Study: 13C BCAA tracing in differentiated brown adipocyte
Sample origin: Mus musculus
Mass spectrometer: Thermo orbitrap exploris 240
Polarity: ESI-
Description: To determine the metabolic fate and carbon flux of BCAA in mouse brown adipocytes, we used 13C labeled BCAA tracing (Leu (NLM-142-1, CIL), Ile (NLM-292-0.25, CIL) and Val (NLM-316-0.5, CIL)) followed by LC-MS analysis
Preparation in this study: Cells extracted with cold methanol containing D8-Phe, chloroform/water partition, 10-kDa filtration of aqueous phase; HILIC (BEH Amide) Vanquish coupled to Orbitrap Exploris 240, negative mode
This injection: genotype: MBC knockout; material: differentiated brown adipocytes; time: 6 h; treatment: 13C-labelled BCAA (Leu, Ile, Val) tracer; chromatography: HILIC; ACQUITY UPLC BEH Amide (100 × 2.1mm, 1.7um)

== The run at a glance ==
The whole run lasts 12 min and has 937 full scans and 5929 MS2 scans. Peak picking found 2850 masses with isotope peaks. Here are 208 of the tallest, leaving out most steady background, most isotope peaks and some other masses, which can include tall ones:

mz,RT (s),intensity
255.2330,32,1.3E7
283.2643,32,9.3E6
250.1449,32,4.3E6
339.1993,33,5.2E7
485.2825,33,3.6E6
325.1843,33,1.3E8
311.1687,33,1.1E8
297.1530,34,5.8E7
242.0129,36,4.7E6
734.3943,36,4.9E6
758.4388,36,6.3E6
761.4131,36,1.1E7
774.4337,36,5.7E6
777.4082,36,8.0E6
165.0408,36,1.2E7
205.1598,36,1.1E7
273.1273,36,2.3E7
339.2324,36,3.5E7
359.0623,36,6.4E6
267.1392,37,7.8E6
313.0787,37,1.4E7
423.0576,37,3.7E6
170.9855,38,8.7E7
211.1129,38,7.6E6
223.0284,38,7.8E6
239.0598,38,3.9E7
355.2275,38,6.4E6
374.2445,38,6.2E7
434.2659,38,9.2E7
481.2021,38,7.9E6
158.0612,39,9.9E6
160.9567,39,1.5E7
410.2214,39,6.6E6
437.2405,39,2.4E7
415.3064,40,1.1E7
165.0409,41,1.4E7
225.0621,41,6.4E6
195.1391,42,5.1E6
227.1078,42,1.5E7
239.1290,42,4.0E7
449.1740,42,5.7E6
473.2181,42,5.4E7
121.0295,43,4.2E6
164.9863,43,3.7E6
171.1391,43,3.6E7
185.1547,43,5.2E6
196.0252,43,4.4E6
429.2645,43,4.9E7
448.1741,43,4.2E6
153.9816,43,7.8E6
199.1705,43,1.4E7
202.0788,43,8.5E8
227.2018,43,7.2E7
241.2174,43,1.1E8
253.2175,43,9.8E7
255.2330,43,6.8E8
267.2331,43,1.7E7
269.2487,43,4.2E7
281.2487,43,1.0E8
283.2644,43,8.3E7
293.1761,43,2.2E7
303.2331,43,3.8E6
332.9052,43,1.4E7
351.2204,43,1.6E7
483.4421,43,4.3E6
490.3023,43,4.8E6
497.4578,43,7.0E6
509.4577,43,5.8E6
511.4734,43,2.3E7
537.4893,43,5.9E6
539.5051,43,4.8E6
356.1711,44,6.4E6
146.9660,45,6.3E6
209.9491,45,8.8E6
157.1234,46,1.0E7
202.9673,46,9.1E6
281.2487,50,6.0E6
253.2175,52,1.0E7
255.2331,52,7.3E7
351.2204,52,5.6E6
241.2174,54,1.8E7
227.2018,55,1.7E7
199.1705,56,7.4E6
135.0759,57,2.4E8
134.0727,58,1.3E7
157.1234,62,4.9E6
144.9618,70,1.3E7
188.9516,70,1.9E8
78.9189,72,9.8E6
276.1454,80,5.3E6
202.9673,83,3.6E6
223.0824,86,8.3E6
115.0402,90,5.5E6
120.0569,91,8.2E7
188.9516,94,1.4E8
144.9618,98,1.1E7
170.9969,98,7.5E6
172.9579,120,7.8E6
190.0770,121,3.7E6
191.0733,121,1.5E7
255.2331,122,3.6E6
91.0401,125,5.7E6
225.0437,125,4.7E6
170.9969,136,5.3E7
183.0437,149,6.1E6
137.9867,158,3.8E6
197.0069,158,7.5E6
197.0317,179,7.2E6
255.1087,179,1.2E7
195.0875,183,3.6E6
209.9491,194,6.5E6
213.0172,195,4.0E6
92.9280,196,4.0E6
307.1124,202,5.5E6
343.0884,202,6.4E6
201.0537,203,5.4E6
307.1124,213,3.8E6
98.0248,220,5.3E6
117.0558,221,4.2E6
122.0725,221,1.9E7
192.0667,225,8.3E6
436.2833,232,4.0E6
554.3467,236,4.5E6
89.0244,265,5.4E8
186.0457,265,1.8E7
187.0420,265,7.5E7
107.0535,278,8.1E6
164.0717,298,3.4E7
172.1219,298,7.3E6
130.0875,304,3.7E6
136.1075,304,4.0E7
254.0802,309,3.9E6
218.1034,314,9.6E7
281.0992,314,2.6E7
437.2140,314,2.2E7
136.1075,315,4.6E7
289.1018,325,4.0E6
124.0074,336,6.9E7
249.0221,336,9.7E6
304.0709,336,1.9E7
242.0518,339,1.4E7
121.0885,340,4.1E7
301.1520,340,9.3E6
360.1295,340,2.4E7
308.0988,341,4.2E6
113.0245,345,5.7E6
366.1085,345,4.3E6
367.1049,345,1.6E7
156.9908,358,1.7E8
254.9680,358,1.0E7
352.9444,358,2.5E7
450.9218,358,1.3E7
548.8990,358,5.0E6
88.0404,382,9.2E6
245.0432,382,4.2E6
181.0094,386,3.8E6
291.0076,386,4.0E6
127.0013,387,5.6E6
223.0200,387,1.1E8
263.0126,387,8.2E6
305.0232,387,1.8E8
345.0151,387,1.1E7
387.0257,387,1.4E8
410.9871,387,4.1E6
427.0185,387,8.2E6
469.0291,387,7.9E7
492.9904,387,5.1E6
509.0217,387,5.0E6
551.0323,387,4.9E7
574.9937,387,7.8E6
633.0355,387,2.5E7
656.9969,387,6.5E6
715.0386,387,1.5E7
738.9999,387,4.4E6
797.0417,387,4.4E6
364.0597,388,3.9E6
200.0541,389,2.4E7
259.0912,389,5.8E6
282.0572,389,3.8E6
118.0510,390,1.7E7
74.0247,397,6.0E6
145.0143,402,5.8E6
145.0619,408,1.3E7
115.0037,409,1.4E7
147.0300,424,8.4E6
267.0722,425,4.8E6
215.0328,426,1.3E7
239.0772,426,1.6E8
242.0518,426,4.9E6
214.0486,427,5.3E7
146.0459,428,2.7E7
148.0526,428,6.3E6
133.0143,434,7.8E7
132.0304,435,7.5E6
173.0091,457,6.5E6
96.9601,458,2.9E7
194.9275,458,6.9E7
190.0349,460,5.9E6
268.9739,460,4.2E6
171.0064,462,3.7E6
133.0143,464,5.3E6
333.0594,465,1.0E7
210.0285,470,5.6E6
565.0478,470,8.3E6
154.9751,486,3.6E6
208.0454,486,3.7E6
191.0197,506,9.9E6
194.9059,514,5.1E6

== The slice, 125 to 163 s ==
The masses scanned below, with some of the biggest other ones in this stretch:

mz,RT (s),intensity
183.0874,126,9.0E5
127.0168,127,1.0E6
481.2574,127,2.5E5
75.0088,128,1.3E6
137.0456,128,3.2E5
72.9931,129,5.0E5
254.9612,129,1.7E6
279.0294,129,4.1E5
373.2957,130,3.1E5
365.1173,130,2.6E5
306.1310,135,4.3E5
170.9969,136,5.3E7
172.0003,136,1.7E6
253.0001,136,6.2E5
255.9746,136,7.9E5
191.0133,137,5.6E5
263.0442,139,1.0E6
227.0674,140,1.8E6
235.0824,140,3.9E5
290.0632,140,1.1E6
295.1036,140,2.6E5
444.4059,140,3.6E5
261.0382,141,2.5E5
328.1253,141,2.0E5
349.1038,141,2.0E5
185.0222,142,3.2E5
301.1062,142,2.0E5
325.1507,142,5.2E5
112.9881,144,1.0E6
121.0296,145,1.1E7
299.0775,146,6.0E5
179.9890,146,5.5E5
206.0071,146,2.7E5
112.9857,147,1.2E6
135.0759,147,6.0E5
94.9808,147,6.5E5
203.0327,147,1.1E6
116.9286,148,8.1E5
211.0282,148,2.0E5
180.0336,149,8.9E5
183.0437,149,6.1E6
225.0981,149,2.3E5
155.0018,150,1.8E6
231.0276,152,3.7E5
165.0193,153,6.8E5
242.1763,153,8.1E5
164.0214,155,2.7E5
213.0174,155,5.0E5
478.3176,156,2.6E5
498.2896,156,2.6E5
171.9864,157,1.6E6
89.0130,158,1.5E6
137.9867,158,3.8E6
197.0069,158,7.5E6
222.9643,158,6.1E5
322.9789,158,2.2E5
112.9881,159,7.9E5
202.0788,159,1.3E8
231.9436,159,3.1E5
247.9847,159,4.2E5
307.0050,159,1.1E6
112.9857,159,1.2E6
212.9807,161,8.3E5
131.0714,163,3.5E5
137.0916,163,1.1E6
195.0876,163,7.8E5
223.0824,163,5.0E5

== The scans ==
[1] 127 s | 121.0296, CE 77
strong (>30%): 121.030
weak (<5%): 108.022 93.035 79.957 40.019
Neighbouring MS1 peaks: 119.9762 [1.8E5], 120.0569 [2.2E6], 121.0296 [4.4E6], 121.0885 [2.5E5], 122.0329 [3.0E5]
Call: C7H5O2-; most likely C7H6O2 as [M-H]-. No structure assigned. (p = 0.99).
Peak formulas, by exact mass: 93.035 C6H5O- (CO lost); 108.022 C6H4O2-•; 121.030 C7H5O2- precursor
Possible structures for C7H6O2 [M-H]- (probability): 41% 2-Hydroxybenzaldehyde, O=Cc1ccccc1O; 7% 3-Hydroxybenzaldehyde, O=Cc1cccc(O)c1; 52% something else

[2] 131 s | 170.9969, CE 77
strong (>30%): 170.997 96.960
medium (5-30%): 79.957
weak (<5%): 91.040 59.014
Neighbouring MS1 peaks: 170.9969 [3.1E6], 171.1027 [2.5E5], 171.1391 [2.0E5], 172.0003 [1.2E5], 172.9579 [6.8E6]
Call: Ion formula C3H7O6S-; adduct and structure open. (p = 1.00).
Peak formulas, by exact mass: 59.014 C2H3O2- (CH4O4S lost); 96.960 HO4S- (C3H6O2 lost); 170.997 C3H7O6S- precursor

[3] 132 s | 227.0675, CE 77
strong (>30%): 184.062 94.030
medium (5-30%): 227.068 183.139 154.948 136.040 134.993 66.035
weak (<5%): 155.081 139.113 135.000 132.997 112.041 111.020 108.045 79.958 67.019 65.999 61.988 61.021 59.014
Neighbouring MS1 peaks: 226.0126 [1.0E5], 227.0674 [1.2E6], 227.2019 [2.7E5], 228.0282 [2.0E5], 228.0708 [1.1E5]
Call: Tentative: deoxyuridine (C9H12N2O5, [M-H]-), O=c1ccn(C2CC(O)C(CO)O2)c(=O)[nH]1, or a close isomer.
Peak formulas, by exact mass: 66.035 C4H4N- (C5H7NO5 lost); 94.030 C5H4NO- (C4H7NO4 lost); 111.020 C4H3N2O2- (C5H8O3 lost); 112.041 C5H6NO2- (C4H5NO3 lost); 136.040 C7H6NO2- (C2H5NO3 lost); 184.062 C8H10NO4- (HNCO lost); 227.068 C9H11N2O5- precursor

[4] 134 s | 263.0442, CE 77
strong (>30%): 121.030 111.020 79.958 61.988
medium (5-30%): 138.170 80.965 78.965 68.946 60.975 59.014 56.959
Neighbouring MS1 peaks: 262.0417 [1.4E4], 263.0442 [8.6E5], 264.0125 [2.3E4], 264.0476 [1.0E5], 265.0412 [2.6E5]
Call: Comes out with scan 3, and together they fit one molecule, C9H12N2O5, as [M-H]- there and [M+Cl]- here. That would make the ion C9H12ClN2O5-.
Peak formulas, by exact mass: 59.014 C2H3O2-; 111.020 C4H3N2O2- (C5H9ClO3 lost); 121.030 C7H5O2- (C2H7ClN2O3 lost)

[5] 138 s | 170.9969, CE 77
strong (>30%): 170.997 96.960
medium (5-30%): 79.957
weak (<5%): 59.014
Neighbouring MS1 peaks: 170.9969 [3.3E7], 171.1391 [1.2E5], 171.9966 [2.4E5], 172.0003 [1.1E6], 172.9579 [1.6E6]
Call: Ion formula C3H7O6S-; adduct and structure open. (p = 1.00). Likely class: Organic sulfuric acids and derivatives.
Peak formulas, by exact mass: 59.014 C2H3O2- (CH4O4S lost); 96.960 HO4S- (C3H6O2 lost); 170.997 C3H7O6S- precursor

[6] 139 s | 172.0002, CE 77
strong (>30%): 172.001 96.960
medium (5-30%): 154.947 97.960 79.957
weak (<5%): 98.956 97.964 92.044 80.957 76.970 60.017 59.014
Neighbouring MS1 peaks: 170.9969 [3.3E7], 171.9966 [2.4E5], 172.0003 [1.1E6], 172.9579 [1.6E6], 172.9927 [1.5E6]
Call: Ion formula C3H7O6S-; adduct and structure open. (p = 0.98) Likely class: Organic sulfuric acids and derivatives. What was isolated is the M+1 isotope of that ion.

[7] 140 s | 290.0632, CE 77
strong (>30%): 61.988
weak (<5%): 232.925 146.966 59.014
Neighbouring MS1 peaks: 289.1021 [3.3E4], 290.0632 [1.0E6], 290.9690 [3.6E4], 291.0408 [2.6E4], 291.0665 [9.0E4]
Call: Elutes with scan 3, and the two masses fit one molecule, C9H12N2O5, as [M-H]- there and [M+NO3]- here. So this ion is probably C9H12N3O8-.

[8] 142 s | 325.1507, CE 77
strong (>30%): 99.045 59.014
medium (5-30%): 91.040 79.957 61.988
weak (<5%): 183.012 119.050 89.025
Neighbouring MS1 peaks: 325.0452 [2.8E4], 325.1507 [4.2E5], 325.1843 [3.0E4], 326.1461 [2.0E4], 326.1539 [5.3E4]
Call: Precursor ion composition C13H25O9-; no structure assigned.
Peak formulas, by exact mass: 59.014 C2H3O2-; 91.040 C3H7O3-; 99.045 C5H7O2-

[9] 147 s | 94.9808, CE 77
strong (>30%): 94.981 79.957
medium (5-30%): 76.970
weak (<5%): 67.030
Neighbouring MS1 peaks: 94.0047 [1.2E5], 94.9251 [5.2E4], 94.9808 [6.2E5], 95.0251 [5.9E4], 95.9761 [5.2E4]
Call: CH3O3S-; most likely CH4O3S as [M-H]-. No structure assigned. (p = 0.99).
Peak formulas, by exact mass: 76.970 CHO2S- (H2O lost); 94.981 CH3O3S- precursor
Possible structures for CH4O3S [M-H]- (probability): 25% Methanesulfonic acid, CS(=O)(=O)O; 3% O=[SH](O)=CO; 72% something else

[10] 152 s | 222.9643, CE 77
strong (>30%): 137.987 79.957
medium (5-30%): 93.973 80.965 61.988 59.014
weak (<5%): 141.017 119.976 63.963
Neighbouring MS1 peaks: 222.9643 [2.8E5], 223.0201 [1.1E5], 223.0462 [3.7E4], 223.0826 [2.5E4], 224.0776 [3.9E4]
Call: Likely inorganic or metal-containing ion. (p = 0.80)

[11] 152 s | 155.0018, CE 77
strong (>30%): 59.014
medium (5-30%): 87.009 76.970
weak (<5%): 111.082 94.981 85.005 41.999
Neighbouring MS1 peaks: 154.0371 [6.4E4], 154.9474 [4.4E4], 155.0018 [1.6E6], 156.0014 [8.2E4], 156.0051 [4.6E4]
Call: Ion formula probably C3H7O5S-. A better scan would help confirm this. (p = 0.70).
Peak formulas, by exact mass: 59.014 C2H3O2- (CH4O3S lost); 76.970 CHO2S- (C2H6O3 lost); 87.009 C3H3O3-

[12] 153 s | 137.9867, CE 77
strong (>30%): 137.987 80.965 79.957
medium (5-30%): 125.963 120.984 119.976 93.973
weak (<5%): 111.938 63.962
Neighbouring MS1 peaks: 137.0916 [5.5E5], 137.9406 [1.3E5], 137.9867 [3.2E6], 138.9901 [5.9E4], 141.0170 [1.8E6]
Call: Tentatively 2-nitrosoethanesulfonic acid, O=NCCS(=O)(=O)O (C2H5NO4S, [M-H]-). (p = 0.52). Likely class: Organic sulfonic acids and derivatives.
Peak formulas, by exact mass: 80.965 HO3S- (C2H3NO lost); 119.976 C2H2NO3S- (H2O lost); 137.987 C2H4NO4S- precursor
Possible structures for C2H5NO4S [M-H]- (probability): 52% 2-nitrosoethanesulfonic acid, O=NCCS(=O)(=O)O; 48% something else

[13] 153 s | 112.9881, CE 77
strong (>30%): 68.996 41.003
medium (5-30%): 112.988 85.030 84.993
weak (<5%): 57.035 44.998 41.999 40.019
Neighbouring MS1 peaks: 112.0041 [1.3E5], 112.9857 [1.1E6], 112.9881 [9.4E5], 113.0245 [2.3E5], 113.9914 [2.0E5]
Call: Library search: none. Formula: undetermined. Low-mass fragments fit 41.003 C2HO-. The spectrum may be mixed.

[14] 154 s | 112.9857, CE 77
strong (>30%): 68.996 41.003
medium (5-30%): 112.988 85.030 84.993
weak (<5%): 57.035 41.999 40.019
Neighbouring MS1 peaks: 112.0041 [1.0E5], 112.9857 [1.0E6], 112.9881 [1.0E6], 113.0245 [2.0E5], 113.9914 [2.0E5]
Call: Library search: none. Formula: undetermined. Mass differences fit CO2 to 68.996. Low-mass fragments fit 41.003 C2HO-. The spectrum may be mixed.

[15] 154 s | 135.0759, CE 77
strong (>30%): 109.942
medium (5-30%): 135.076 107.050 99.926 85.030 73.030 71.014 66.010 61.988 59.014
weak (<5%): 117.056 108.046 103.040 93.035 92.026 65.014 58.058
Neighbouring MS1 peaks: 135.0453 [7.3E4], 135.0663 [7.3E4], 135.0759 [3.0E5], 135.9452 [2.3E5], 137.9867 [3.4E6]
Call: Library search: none. Formula: undetermined. Low-mass fragments fit 73.030 C3H5O2-, 59.014 C2H3O2-.

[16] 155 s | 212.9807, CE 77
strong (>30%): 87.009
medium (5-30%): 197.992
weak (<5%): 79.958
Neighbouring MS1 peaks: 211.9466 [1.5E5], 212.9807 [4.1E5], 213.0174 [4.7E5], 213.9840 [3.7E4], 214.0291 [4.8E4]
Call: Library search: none. Tentative formulas, best first: C4H6O8P- 0.63. The first would be C4H7O8P as [M-H]-. Low-mass fragments fit 87.009 C3H3O3-. The spectrum may be mixed.

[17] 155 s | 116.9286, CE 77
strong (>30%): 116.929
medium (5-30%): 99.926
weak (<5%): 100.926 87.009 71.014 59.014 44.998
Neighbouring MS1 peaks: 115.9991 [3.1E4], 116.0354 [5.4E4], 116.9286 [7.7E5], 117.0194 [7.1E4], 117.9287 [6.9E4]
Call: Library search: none. Formula: undetermined.

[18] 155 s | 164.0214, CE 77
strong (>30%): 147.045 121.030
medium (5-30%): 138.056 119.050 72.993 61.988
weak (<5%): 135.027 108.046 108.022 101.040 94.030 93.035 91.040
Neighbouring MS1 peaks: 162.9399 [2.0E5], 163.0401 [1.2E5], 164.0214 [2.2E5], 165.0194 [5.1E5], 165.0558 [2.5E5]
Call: Ion formula C5H2N5O2-; adduct and structure open. A better scan would help confirm this. Some main peaks are unassigned, so the spectrum may be mixed.

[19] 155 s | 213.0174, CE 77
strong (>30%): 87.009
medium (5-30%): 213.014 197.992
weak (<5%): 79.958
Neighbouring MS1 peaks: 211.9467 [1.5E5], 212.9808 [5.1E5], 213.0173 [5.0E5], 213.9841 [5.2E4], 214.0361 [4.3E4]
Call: Ion formula probably C6H10ClO6-. (p = 0.77) The spectrum may be mixed.
Peak formulas, by exact mass: 87.009 C3H3O3- (C3H7ClO3 lost)
Possible structures for C6H10O6 [M+Cl]- (probability): 8% 2,3,4-trihydroxy-5-(hydroxymethyl)oxolane-2-carbaldehyde, O=CC1(O)OC(CO)C(O)C1O; 8% Glucosone, O=CC(=O)C(O)C(O)C(O)CO; 5% [(2R,3S,4R)-3,4,5-trihydroxy-1-oxopentan-2-yl] formate, O=COC(C=O)C(O)C(O)CO; 4% [2,4-dihydroxy-5-(hydroxymethyl)oxolan-3-yl] formate, O=COC1C(O)OC(CO)C1O; 4% 2-hydroxy-2-[(1R,2R)-1,2,3-trihydroxypropyl]propanedial, O=CC(O)(C=O)C(O)C(O)CO; 71% something else

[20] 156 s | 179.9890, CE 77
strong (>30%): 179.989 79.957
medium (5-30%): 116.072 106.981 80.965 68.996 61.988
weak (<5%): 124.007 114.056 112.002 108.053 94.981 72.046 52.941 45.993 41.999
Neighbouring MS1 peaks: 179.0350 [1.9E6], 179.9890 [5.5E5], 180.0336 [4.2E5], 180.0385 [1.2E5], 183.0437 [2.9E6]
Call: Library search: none. Tentative formulas, best first: C4H7NO3PS- 0.54. The spectrum may be mixed.

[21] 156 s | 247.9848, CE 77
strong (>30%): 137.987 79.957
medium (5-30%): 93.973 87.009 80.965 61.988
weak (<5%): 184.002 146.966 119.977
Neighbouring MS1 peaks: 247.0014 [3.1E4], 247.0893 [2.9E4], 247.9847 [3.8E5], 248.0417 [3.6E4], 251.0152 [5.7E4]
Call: Likely inorganic or metal-containing ion. (p = 0.80)

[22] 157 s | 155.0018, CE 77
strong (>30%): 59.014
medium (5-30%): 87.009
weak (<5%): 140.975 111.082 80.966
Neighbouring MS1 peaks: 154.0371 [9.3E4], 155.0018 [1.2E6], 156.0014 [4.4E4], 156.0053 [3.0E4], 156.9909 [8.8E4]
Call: Ion formula probably C3H7O5S-. (p = 0.71).
Peak formulas, by exact mass: 59.014 C2H3O2- (CH4O3S lost); 80.966 HO3S- (C3H6O2 lost); 87.009 C3H3O3-
Possible structures for C3H8O5S [M-H]- (probability): 14% 2,3-dihydroxypropyl hydrogen sulfite, O=S(O)OCC(O)CO; 3% 2,2-dihydroxypropyl hydrogen sulfite, CC(O)(O)COS(=O)O; 83% something else

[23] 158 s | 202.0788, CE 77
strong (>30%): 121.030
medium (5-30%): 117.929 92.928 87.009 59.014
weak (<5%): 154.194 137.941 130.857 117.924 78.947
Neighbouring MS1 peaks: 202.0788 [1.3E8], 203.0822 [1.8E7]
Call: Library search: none. Formula: undetermined.

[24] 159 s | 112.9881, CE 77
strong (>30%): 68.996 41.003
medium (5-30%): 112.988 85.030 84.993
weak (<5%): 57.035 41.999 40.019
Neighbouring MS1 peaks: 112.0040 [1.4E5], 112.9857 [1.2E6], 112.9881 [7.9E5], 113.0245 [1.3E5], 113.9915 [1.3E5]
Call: C4HO4-; most likely C4H2O4 as [M-H]-. No structure assigned.

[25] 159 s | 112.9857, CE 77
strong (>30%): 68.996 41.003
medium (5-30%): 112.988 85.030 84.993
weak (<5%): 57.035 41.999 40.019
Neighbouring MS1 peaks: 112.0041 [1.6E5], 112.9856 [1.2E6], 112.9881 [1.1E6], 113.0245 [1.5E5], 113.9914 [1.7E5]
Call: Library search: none. Formula: undetermined. Mass differences fit CO2 to 68.996. Low-mass fragments fit 41.003 C2HO-. The spectrum may be mixed.

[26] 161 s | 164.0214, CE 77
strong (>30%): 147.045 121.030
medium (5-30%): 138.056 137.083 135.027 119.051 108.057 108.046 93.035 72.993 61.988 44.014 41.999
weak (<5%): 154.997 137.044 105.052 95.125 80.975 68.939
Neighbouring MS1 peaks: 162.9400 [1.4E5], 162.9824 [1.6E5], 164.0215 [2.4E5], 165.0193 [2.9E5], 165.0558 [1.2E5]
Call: Ion formula C5H2N5O2-; adduct and structure open. A better scan would help confirm this. Some main peaks are unassigned, so the spectrum may be mixed.

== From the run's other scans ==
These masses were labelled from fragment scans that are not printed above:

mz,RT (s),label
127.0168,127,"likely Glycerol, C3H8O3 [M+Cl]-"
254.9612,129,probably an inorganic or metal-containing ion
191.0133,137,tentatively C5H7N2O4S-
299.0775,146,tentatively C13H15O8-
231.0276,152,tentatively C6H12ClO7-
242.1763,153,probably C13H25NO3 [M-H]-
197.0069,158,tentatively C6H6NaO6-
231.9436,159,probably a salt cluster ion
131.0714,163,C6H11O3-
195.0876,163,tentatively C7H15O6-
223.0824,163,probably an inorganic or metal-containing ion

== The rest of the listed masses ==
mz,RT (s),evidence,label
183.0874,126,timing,probably [2M-H]- of the molecule that gives 127.0168 (likely Glycerol)
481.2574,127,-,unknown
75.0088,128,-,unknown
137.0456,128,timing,probably [M+HCOO]- of the molecule that gives 127.0168 (likely Glycerol)
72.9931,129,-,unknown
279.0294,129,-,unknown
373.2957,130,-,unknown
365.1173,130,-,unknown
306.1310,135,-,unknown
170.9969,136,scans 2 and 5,C3H7O6S-
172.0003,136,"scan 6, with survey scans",probably an isotope peak of 170.9969
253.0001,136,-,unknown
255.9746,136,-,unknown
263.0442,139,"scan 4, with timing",probably [M+Cl]- of the molecule that gives 227.0674 (tentatively deoxyuridine or an isomer)
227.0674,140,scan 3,"tentatively deoxyuridine or an isomer, C9H12N2O5 [M-H]-"
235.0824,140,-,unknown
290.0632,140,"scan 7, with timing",probably [M+NO3]- of the molecule that gives 227.0674 (tentatively deoxyuridine or an isomer)
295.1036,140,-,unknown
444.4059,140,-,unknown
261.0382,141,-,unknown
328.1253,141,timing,probably [M+NO3]- of the molecule that gives 325.1507 (C11H22O7)
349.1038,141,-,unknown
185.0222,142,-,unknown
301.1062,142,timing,probably [M+Cl]- of the molecule that gives 325.1507 (C11H22O7)
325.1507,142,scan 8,"C13H25O9-, which with 301.1062 and 328.1253 fits [M+CH3COO]- of C11H22O7"
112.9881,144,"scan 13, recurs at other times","unknown (perhaps background, or a peak's tail)"
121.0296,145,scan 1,probably C7H6O2 [M-H]-
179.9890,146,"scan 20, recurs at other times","unknown (perhaps background, or a peak's tail)"
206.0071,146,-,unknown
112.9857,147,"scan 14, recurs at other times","unknown (perhaps background, or a peak's tail)"
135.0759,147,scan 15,unknown
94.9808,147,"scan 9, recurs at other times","probably CH4O3S [M-H]- (perhaps background, or a peak's tail)"
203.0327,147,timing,probably [M-H+CH3COONa]- of the molecule that gives 121.0296 (C7H6O2)
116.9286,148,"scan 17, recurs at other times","unknown (perhaps background, or a peak's tail)"
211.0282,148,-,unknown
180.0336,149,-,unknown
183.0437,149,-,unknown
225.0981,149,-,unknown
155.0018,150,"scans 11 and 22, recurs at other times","tentatively C3H7O5S- (perhaps background, or a peak's tail)"
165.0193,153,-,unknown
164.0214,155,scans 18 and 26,probably C5H2N5O2- (the spectrum may be mixed)
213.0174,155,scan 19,tentatively C6H10ClO6- (the spectrum may be mixed)
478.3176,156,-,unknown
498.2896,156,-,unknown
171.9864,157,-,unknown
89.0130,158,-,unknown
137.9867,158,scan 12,"tentatively 2-nitrosoethanesulfonic acid, C2H5NO4S [M-H]-"
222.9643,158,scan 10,probably an inorganic or metal-containing ion
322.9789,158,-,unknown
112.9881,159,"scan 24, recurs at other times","probably C4H2O4 [M-H]- (perhaps background, or a peak's tail)"
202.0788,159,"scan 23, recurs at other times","unknown (perhaps background, or a peak's tail)"
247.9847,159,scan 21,probably an inorganic or metal-containing ion
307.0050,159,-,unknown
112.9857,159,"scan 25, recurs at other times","unknown (perhaps background, or a peak's tail)"
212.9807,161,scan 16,unknown
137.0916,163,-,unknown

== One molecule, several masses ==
- At 127 s, 3 masses probably come from one molecule, likely Glycerol (C3H8O3): 127.0168 [M+Cl]-, 137.0456 [M+HCOO]- and 183.0874 [2M-H]-.
- At 140 s, 3 masses probably come from one molecule, tentatively deoxyuridine or an isomer (C9H12N2O5): 227.0674 [M-H]-, 263.0442 [M+Cl]- and 290.0632 [M+NO3]-.
- At 142 s, 3 masses probably come from one molecule, C11H22O7: 325.1507 [M+CH3COO]-, 301.1062 [M+Cl]- and 328.1253 [M+NO3]-.
- At 145 s, 2 masses probably come from one molecule, C7H6O2: 121.0296 [M-H]- and 203.0327 [M-H+CH3COONa]-.